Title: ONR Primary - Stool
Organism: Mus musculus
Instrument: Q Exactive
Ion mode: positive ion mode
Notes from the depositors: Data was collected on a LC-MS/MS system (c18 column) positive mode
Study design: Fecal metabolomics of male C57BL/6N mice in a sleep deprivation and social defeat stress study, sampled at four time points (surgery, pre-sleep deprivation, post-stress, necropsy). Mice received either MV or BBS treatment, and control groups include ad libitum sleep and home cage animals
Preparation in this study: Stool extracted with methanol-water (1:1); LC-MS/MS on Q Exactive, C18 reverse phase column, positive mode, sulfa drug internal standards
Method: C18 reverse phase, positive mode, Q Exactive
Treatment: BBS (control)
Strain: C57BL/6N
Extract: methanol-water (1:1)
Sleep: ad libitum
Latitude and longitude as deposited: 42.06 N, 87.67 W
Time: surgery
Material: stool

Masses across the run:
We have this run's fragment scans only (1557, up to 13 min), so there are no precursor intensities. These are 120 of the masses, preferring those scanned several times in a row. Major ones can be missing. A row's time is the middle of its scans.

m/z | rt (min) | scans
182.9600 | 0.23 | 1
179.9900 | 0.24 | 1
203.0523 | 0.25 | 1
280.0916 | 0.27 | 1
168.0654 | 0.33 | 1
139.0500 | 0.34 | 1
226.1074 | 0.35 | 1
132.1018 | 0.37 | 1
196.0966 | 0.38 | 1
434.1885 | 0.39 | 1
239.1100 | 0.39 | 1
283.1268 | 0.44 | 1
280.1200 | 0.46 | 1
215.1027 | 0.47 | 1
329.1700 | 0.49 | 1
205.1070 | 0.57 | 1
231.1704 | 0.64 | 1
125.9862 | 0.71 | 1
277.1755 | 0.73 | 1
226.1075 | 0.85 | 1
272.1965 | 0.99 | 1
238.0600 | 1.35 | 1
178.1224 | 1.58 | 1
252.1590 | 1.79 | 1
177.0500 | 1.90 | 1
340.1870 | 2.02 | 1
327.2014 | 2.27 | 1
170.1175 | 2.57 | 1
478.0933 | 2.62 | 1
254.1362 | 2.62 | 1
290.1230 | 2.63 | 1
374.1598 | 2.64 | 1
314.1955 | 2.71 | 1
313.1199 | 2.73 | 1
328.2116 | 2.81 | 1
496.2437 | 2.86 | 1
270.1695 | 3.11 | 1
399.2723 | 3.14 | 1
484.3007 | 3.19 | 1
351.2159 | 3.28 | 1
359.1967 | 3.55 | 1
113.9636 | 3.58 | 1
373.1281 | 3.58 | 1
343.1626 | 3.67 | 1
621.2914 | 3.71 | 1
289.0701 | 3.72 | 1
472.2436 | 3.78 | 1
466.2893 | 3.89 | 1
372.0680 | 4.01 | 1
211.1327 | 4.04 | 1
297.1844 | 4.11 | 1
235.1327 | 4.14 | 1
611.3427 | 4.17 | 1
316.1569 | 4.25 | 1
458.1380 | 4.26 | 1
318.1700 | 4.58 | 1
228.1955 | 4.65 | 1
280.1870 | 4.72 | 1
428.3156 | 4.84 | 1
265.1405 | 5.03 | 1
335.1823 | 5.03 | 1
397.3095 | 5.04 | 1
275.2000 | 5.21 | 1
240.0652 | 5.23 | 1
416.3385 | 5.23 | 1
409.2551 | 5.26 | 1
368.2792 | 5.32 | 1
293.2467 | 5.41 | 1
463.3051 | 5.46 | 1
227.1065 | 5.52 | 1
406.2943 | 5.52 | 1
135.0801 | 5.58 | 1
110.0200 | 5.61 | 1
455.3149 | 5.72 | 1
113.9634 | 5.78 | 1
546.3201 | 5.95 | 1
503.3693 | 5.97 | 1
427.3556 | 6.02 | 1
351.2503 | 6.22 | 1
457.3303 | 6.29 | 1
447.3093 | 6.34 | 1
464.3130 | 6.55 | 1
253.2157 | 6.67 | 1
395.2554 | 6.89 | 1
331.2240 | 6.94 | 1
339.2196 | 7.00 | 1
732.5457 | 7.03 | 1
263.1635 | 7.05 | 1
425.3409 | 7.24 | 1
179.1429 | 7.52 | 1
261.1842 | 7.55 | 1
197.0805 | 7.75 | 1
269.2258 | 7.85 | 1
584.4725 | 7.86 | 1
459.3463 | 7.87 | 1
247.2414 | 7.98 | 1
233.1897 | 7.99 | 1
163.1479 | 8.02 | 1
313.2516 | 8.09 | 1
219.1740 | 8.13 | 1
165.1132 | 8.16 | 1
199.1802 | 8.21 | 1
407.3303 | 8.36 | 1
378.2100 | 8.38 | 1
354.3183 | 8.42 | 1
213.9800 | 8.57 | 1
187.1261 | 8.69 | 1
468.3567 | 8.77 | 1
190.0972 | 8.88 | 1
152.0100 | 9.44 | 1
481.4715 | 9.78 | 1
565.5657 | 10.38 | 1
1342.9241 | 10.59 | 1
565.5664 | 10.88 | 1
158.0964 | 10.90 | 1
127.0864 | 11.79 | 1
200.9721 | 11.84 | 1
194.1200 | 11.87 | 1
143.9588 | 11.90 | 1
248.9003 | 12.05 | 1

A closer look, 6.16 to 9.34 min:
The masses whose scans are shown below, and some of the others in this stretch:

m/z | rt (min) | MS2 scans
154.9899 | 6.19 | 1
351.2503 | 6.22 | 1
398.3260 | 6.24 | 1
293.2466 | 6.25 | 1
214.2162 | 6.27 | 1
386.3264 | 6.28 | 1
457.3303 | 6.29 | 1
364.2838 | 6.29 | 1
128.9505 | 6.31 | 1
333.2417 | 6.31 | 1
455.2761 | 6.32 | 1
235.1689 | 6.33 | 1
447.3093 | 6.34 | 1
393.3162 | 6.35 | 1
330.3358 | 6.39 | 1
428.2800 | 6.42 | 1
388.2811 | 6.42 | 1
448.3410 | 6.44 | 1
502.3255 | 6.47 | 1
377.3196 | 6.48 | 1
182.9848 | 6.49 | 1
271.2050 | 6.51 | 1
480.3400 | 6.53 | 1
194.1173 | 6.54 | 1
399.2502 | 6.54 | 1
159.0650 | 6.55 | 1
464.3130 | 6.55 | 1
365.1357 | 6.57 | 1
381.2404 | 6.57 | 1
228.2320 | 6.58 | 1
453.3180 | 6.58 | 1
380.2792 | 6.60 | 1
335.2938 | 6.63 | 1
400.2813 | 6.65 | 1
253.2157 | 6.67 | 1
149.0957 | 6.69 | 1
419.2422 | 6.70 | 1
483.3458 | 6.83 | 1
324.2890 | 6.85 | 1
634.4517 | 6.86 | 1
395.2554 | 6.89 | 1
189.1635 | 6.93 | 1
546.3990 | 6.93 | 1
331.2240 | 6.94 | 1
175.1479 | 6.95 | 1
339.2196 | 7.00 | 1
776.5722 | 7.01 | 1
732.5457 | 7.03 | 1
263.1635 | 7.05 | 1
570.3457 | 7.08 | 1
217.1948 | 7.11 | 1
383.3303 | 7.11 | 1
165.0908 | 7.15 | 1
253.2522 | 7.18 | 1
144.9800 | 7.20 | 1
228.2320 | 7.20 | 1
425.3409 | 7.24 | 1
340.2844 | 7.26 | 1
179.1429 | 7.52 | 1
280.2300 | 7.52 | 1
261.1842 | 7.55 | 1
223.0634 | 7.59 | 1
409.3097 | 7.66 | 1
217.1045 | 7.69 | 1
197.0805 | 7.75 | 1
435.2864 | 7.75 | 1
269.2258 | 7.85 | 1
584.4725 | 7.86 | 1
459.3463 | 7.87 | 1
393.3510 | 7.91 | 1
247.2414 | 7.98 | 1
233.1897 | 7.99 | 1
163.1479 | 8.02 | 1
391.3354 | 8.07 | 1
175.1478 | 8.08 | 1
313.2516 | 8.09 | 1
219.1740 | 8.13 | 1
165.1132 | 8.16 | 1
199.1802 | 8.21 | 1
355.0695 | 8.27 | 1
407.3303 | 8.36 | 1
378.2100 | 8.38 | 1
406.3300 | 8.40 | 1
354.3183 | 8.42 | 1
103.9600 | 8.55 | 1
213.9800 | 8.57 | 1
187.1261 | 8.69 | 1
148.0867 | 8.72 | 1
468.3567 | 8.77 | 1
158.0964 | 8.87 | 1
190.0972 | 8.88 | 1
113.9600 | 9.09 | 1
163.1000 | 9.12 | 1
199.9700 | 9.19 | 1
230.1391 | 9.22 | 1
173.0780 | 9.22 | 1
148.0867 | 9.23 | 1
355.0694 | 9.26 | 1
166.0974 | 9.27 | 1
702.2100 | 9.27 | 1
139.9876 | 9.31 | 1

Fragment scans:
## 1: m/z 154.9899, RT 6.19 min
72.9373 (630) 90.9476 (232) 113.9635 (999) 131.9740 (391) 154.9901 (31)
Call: Reads as inorganic or metal-containing ion. Confidence 0.80.

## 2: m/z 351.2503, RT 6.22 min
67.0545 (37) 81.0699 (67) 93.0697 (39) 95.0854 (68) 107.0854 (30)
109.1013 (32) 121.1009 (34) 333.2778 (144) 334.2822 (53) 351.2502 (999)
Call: Ion C19H36NaO4+, likely [M+Na]+ of C19H36O4; structure open. Another ion of the same compound would help confirm this. Confidence 0.81.
Peaks: 67.0545 = C5H7+ | 81.0699 = C6H9+ | 93.0697 = C7H9+ | 95.0854 = C7H11+ | 107.0854 = C8H11+ | 109.1013 = C8H13+ | 121.1009 = C9H13+ | 351.2502 = precursor

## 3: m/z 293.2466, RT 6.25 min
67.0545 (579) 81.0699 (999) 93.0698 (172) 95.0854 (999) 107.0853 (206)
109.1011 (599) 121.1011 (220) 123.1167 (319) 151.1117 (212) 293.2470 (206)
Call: Tentatively the lipid FA 18:3 methyl ester (C19H32O2, [M+H]+). Confidence 0.84.
Peaks: 67.0545 = C5H7+ | 81.0699 = C6H9+ | 93.0698 = C7H9+ | 95.0854 = C7H11+ | 107.0853 = C8H11+ | 109.1011 = C8H13+ | 121.1011 = C9H13+ | 123.1167 = C9H15+ | 151.1117 = C10H15O+ | 293.2470 = precursor

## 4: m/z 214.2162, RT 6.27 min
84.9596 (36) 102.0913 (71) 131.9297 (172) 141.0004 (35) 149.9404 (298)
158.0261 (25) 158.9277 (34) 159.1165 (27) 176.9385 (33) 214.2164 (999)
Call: Reads as inorganic or metal-containing ion. Confidence 0.80.

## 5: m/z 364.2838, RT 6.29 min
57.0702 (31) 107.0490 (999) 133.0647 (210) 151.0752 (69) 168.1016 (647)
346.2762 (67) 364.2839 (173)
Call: Ion C22H38NO3+, likely [M+H]+ of C22H37NO3; structure open. Confidence 0.99. Likely class: Benzene and substituted derivatives.
Ranked candidates for C22H37NO3 [M+H]+: 0.23 CCCCCCCCCCCCC(=O)NC(CO)Cc1ccc(O)cc1 (in silico) | 0.77 other
Peaks: 107.0490 = C7H7O+ | 133.0647 = C9H9O+ | 151.0752 = C9H11O2+ | 168.1016 = C9H14NO2+ | 364.2839 = precursor

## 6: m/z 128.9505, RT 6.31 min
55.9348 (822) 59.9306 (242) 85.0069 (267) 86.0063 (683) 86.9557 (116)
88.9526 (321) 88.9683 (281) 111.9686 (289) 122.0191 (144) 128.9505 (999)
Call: Reads as inorganic or metal-containing ion. Confidence 0.80.

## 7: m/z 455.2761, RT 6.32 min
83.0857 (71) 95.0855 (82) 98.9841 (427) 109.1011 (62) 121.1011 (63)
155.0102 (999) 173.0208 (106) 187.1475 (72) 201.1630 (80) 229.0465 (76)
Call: Composition C21H44O8P+; not identified further. Confidence 0.98. Likely class: Glycerophospholipids.
Peaks: 83.0857 = C6H11+ | 95.0855 = C7H11+ | 98.9841 = H4O4P+ | 109.1011 = C8H13+ | 121.1011 = C9H13+ | 155.0102 = C3H8O5P+ | 173.0208 = C3H10O6P+ | 187.1475 = C14H19+ | 201.1630 = C15H21+ | 229.0465 = C6H14O7P+

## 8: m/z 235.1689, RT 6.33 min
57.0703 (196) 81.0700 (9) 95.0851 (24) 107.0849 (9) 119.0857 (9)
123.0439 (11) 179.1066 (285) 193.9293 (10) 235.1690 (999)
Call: [M+H]+ of C15H22O2, probably 3,5-Ditert-butyl-4-hydroxybenzaldehyde, CC(C)(C)c1cc(C=O)cc(C(C)(C)C)c1O. Confidence 0.87.
Ranked candidates for C15H22O2 [M+H]+: 0.87 3,5-Ditert-butyl-4-hydroxybenzaldehyde, CC(C)(C)c1cc(C=O)cc(C(C)(C)C)c1O | 0.06 3,5-Di-tert-butylsalicylaldehyde, CC(C)(C)c1cc(C=O)c(O)c(C(C)(C)C)c1 | 0.07 other
Peaks: 57.0703 = C4H9+ (*C(C)(C)C) | 95.0851 = C7H11+ | 179.1066 = C11H15O2+ (*c1cc(C=O)cc(C(C)(C)C)c1O) | 235.1690 = precursor

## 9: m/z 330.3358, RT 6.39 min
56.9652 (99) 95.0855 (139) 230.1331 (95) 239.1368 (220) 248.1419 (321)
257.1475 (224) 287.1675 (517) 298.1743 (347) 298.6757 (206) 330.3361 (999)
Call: Ion formula probably C20H44NO2+. Some main peaks are unassigned, so the spectrum may be mixed.

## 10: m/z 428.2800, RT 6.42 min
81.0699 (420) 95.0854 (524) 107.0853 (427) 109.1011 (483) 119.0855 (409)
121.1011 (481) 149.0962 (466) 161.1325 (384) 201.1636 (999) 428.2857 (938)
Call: Ranked ion formulas (unconfirmed): C26H38NO4+ 0.52. If C26H38NO4+: assigned product ions: 201.1636 C15H21+, 161.1325 C12H17+, 149.0962 C10H13O+, 121.1011 C9H13+, 119.0855 C9H11+, 109.1011 C8H13+, 107.0853 C8H11+, 95.0854 C7H11+, 81.0699 C6H9+.

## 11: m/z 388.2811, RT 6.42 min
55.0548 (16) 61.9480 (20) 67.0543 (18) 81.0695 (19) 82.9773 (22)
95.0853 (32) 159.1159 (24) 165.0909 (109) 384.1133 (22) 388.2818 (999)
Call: Low-mass fragments fit 95.0853 C7H11+, 81.0695 C6H9+, 67.0543 C5H7+, 55.0548 C4H7+.

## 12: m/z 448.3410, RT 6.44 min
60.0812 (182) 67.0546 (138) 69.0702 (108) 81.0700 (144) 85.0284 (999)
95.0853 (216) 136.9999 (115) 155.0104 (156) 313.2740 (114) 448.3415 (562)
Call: Composition C27H46NO4+; not identified further. Confidence 1.00.
Peaks: 60.0812 = C3H10N+ | 67.0546 = C5H7+ | 69.0702 = C5H9+ | 81.0700 = C6H9+ | 85.0284 = C4H5O2+ | 95.0853 = C7H11+ | 313.2740 = C19H37O3+ | 448.3415 = precursor

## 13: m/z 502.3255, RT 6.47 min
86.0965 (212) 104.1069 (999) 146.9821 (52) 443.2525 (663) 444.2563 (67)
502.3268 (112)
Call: Ion C24H50NNaO6P+, likely [M+Na]+ of C24H50NO6P; structure open. Confidence 1.00. Likely class: Glycerophospholipids.
Peaks: 86.0965 = C5H12N+ | 104.1069 = C5H14NO+ | 146.9821 = C2H5NaO4P+ | 443.2525 = C21H41NaO6P+ | 502.3268 = precursor

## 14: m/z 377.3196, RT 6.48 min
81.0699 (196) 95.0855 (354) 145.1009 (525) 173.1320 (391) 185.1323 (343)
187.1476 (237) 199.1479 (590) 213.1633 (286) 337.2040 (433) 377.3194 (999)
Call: Ion formula probably C28H41+. A better scan would help confirm this. Confidence 0.69.
Peaks: 81.0699 = C6H9+ | 95.0855 = C7H11+ | 145.1009 = C11H13+ | 173.1320 = C13H17+ | 185.1323 = C14H17+ | 187.1476 = C14H19+ | 199.1479 = C15H19+ | 213.1633 = C16H21+ | 377.3194 = precursor

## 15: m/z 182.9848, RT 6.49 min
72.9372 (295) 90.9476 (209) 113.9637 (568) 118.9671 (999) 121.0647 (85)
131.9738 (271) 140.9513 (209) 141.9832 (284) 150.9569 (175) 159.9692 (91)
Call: Reads as inorganic or metal-containing ion. Confidence 0.80.

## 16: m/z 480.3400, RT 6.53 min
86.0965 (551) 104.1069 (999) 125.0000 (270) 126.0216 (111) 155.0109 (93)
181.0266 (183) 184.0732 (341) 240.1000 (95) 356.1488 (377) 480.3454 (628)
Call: Low-mass fragments fit 104.1069 C5H14NO+, 86.0965 C5H12N+.

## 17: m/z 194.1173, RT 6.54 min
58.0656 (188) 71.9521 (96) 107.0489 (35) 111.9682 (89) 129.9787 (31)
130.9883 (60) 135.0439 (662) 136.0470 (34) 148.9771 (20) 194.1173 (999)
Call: Ion C11H16NO2+, likely [M]+ of C11H16NO2; structure open. Confidence 0.80.
Ranked candidates for C11H16NO2 [M]+: 0.48 (4-carboxyphenyl)methyl-trimethylazanium, C[N+](C)(C)Cc1ccc(C(=O)O)cc1 | 0.03 (3-carboxyphenyl)methyl-trimethylazanium, C[N+](C)(C)Cc1cccc(C(=O)O)c1 | 0.49 other
Peaks: 58.0656 = C3H8N+ | 107.0489 = C7H7O+ | 135.0439 = C8H7O2+ | 194.1173 = precursor

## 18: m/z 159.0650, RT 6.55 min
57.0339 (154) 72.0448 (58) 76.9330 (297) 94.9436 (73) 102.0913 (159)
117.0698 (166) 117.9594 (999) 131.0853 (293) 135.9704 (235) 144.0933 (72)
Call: Reads as inorganic or metal-containing ion. Confidence 0.80.

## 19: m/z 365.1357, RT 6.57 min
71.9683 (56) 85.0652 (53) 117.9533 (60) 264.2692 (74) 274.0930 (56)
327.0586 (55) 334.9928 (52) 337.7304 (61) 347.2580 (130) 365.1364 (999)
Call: Ion formula probably C20H22NaO5+. A better scan would help confirm this.

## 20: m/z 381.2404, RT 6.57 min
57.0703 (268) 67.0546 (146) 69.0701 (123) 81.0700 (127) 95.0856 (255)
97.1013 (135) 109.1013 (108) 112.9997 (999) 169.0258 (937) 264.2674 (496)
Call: Ion formula probably C23H34NaO3+. Another ion of the same compound would help confirm this. Confidence 0.80.
Peaks: 57.0703 = C4H9+ | 67.0546 = C5H7+ | 69.0701 = C5H9+ | 81.0700 = C6H9+ | 95.0856 = C7H11+ | 97.1013 = C7H13+ | 109.1013 = C8H13+ | 169.0258 = C9H6NaO2+

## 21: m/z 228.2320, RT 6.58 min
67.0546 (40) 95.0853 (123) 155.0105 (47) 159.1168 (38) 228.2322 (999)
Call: Composition C14H30NO+; not identified further. Confidence 0.98.
Peaks: 67.0546 = C5H7+ | 95.0853 = C7H11+ | 228.2322 = precursor

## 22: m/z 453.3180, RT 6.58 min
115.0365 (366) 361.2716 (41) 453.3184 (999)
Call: Ion C24H46NaO6+, likely [M+Na]+ of C24H46O6; structure open. Confidence 0.99.
Peaks: 115.0365 = C3H8NaO3+ | 361.2716 = C21H38NaO3+ | 453.3184 = precursor

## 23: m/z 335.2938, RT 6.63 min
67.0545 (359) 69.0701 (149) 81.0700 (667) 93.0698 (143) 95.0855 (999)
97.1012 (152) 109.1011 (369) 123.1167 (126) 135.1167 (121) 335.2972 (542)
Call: Precursor ion composition C22H39O2+; no structure assigned.
Peaks: 67.0545 = C5H7+ | 69.0701 = C5H9+ | 81.0700 = C6H9+ | 93.0698 = C7H9+ | 95.0855 = C7H11+ | 97.1012 = C7H13+ | 109.1011 = C8H13+ | 123.1167 = C9H15+ | 135.1167 = C10H15+ | 335.2972 = precursor

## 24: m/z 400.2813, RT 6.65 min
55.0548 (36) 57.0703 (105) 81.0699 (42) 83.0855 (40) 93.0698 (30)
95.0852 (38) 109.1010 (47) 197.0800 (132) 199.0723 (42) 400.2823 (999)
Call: Ion C23H39NNaO3+, likely [M+Na]+ of C23H39NO3; structure open. Another ion of the same compound would help confirm this. Confidence 0.93.
Peaks: 55.0548 = C4H7+ | 57.0703 = C4H9+ | 81.0699 = C6H9+ | 83.0855 = C6H11+ | 93.0698 = C7H9+ | 95.0852 = C7H11+ | 109.1010 = C8H13+ | 199.0723 = C11H12NaO2+ | 400.2823 = precursor

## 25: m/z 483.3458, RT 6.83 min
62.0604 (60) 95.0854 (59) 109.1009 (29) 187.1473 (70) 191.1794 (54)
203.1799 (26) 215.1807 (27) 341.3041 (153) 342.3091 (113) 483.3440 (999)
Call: Composition C31H47O4+; not identified further. Confidence 0.97.
Peaks: 95.0854 = C7H11+ | 109.1009 = C8H13+ | 187.1473 = C14H19+ | 191.1794 = C14H23+ | 203.1799 = C15H23+ | 341.3041 = C21H41O3+ | 483.3440 = precursor

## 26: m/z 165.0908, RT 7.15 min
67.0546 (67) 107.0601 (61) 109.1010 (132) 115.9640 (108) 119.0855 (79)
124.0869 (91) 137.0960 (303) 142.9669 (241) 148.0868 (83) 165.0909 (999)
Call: [M+H]+ of C10H12O2; best candidate, uncertain: Duroquinone, CC1=C(C)C(=O)C(C)=C(C)C1=O.

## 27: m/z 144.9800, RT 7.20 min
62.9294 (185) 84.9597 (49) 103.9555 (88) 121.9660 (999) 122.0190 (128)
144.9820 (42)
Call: Reads as inorganic or metal-containing ion. Confidence 0.80.

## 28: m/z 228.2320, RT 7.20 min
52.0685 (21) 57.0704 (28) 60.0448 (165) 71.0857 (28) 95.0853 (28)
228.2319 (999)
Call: Ion C14H30NO+, likely [M+H]+ of C14H29NO; structure open. Confidence 0.81.
Ranked candidates for C14H29NO [M+H]+: 0.06 N-dodecylacetamide, CCCCCCCCCCCCNC(C)=O | 0.03 N-dodecan-3-ylacetamide, CCCCCCCCCC(CC)NC(C)=O | 0.03 CC(=O)NCCCCCCCCCC(C)C (in silico) | 0.88 other
Peaks: 57.0704 = C4H9+ | 60.0448 = C2H6NO+ | 71.0857 = C5H11+ | 95.0853 = C7H11+ | 228.2319 = precursor

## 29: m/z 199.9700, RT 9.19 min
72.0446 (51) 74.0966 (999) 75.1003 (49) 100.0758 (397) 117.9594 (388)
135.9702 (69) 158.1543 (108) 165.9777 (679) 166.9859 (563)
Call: Not annotated.

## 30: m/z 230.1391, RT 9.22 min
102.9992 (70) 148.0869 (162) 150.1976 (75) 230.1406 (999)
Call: Ion C12H16N5+, likely [M+H]+ of C12H15N5; structure open. A better scan would help confirm this. Confidence 0.86.
Ranked candidates for C12H15N5 [M+H]+: 0.29 Cc1cc(Nc2cc(C)nc(C)n2)nc(C)n1 | 0.71 other
Peaks: 148.0869 = C8H10N3+ | 230.1406 = precursor

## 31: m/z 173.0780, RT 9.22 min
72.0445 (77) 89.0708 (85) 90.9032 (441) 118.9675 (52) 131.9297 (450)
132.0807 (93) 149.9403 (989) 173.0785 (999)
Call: Reads as inorganic or metal-containing ion. Confidence 0.80.

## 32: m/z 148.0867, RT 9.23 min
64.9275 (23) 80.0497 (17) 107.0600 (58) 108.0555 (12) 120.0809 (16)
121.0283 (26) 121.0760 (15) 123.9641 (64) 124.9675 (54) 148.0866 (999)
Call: Ion formula probably C8H10N3+.

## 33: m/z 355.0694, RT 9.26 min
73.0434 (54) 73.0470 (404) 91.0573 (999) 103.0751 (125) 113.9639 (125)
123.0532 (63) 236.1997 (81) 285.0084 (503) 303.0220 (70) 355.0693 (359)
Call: Reads as siloxane background ion. Confidence 0.95.

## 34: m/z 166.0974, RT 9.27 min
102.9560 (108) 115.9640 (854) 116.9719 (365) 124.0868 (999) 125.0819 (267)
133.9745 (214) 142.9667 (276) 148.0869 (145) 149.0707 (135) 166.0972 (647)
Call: Composition C8H12N3O+; not identified further. A better scan would help confirm this. Some main peaks are unassigned, so the spectrum may be mixed.

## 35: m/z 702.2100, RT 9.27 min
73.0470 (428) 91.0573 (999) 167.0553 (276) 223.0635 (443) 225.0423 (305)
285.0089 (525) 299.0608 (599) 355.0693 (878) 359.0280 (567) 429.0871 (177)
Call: Reads as siloxane background ion. Confidence 0.95.

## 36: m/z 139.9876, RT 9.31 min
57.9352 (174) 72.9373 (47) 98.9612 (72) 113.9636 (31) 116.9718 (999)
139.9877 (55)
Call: Reads as inorganic or metal-containing ion. Confidence 0.80.

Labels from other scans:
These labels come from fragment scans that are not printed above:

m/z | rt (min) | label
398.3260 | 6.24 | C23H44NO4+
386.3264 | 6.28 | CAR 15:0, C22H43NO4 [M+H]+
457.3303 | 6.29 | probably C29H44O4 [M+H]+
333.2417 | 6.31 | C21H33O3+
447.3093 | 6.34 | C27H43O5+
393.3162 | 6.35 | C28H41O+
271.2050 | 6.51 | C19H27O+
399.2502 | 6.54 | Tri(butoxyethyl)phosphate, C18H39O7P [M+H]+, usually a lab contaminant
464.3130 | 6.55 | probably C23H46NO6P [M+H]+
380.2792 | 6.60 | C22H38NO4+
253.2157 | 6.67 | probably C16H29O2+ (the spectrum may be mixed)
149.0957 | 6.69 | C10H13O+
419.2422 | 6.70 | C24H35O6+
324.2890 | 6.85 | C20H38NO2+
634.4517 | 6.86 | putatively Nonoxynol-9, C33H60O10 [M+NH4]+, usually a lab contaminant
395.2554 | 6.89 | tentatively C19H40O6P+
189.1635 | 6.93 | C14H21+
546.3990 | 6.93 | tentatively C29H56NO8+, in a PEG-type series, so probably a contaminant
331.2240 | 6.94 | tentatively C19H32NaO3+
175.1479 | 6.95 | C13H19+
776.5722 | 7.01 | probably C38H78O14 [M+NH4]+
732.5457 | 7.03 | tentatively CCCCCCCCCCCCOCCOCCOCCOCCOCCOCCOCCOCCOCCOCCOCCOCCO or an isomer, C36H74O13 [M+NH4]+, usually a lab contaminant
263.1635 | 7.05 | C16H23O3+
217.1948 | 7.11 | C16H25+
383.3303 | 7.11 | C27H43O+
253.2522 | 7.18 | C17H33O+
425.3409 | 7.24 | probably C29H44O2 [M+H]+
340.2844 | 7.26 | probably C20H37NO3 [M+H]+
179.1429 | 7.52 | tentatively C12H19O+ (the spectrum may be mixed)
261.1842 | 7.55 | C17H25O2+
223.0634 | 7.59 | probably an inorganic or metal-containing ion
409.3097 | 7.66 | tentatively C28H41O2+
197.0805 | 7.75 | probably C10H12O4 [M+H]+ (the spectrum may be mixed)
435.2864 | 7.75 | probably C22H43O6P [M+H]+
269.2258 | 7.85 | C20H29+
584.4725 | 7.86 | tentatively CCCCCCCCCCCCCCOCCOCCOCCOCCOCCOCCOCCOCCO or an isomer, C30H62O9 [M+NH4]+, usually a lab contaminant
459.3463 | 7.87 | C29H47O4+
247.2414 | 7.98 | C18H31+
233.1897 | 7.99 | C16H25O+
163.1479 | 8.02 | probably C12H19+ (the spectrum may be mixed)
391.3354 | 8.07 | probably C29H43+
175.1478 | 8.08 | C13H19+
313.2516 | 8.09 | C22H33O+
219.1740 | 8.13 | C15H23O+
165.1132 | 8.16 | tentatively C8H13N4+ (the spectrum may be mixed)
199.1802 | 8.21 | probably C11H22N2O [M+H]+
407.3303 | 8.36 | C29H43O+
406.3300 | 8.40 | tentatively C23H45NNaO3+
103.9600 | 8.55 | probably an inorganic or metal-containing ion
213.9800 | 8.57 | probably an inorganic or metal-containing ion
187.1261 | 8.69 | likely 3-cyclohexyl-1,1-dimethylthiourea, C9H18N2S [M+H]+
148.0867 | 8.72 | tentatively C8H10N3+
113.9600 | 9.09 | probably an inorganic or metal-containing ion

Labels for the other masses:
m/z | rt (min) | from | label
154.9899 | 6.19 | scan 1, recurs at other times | probably an inorganic or metal-containing ion (perhaps background, or a peak's tail)
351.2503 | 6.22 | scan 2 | probably C19H36O4 [M+Na]+
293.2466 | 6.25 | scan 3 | tentatively FA 18:3 methyl ester, C19H32O2 [M+H]+
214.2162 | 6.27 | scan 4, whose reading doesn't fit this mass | unassigned
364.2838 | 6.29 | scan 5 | probably C22H37NO3 [M+H]+
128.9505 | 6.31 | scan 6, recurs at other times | probably an inorganic or metal-containing ion (perhaps background, or a peak's tail)
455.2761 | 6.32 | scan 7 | C21H44O8P+
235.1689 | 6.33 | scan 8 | likely 3,5-Ditert-butyl-4-hydroxybenzaldehyde, C15H22O2 [M+H]+, usually a lab contaminant
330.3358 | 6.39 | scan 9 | tentatively C20H44NO2+ (the spectrum may be mixed)
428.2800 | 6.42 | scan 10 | unassigned
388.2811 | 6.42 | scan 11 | unassigned
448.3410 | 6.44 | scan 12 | C27H46NO4+
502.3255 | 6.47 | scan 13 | probably C24H50NO6P [M+Na]+
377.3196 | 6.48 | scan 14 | tentatively C28H41+
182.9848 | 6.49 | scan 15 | probably an inorganic or metal-containing ion
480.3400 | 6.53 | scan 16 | unassigned
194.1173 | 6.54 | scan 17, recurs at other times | probably C11H16NO2 [M]+ (perhaps background, or a peak's tail)
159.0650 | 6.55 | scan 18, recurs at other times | probably an inorganic or metal-containing ion (perhaps background, or a peak's tail)
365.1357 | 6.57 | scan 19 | tentatively C20H22NaO5+
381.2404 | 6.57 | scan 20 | tentatively C23H34NaO3+
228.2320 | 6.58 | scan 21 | C14H30NO+
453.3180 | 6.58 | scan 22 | probably C24H46O6 [M+Na]+
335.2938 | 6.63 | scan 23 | C22H39O2+
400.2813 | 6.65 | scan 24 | probably C23H39NO3 [M+Na]+
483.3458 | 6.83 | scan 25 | C31H47O4+
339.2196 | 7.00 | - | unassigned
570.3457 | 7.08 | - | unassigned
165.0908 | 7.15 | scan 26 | tentatively Duroquinone, C10H12O2 [M+H]+
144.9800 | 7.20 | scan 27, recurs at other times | probably an inorganic or metal-containing ion (perhaps background, or a peak's tail)
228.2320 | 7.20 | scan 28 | probably C14H29NO [M+H]+
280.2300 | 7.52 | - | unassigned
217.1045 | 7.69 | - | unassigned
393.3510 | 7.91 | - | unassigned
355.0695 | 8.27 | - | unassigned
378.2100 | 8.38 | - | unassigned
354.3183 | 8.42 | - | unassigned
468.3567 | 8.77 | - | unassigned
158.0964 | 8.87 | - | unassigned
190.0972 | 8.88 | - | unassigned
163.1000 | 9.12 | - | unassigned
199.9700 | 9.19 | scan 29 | unassigned
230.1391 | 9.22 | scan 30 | probably C12H15N5 [M+H]+
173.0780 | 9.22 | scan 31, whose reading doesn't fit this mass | unassigned
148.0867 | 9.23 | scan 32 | tentatively C8H10N3+
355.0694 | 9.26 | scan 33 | probably a siloxane background ion
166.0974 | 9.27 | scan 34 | probably C8H12N3O+ (the spectrum may be mixed)
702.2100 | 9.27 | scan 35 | probably a siloxane background ion
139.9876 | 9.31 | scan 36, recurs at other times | probably an inorganic or metal-containing ion (perhaps background, or a peak's tail)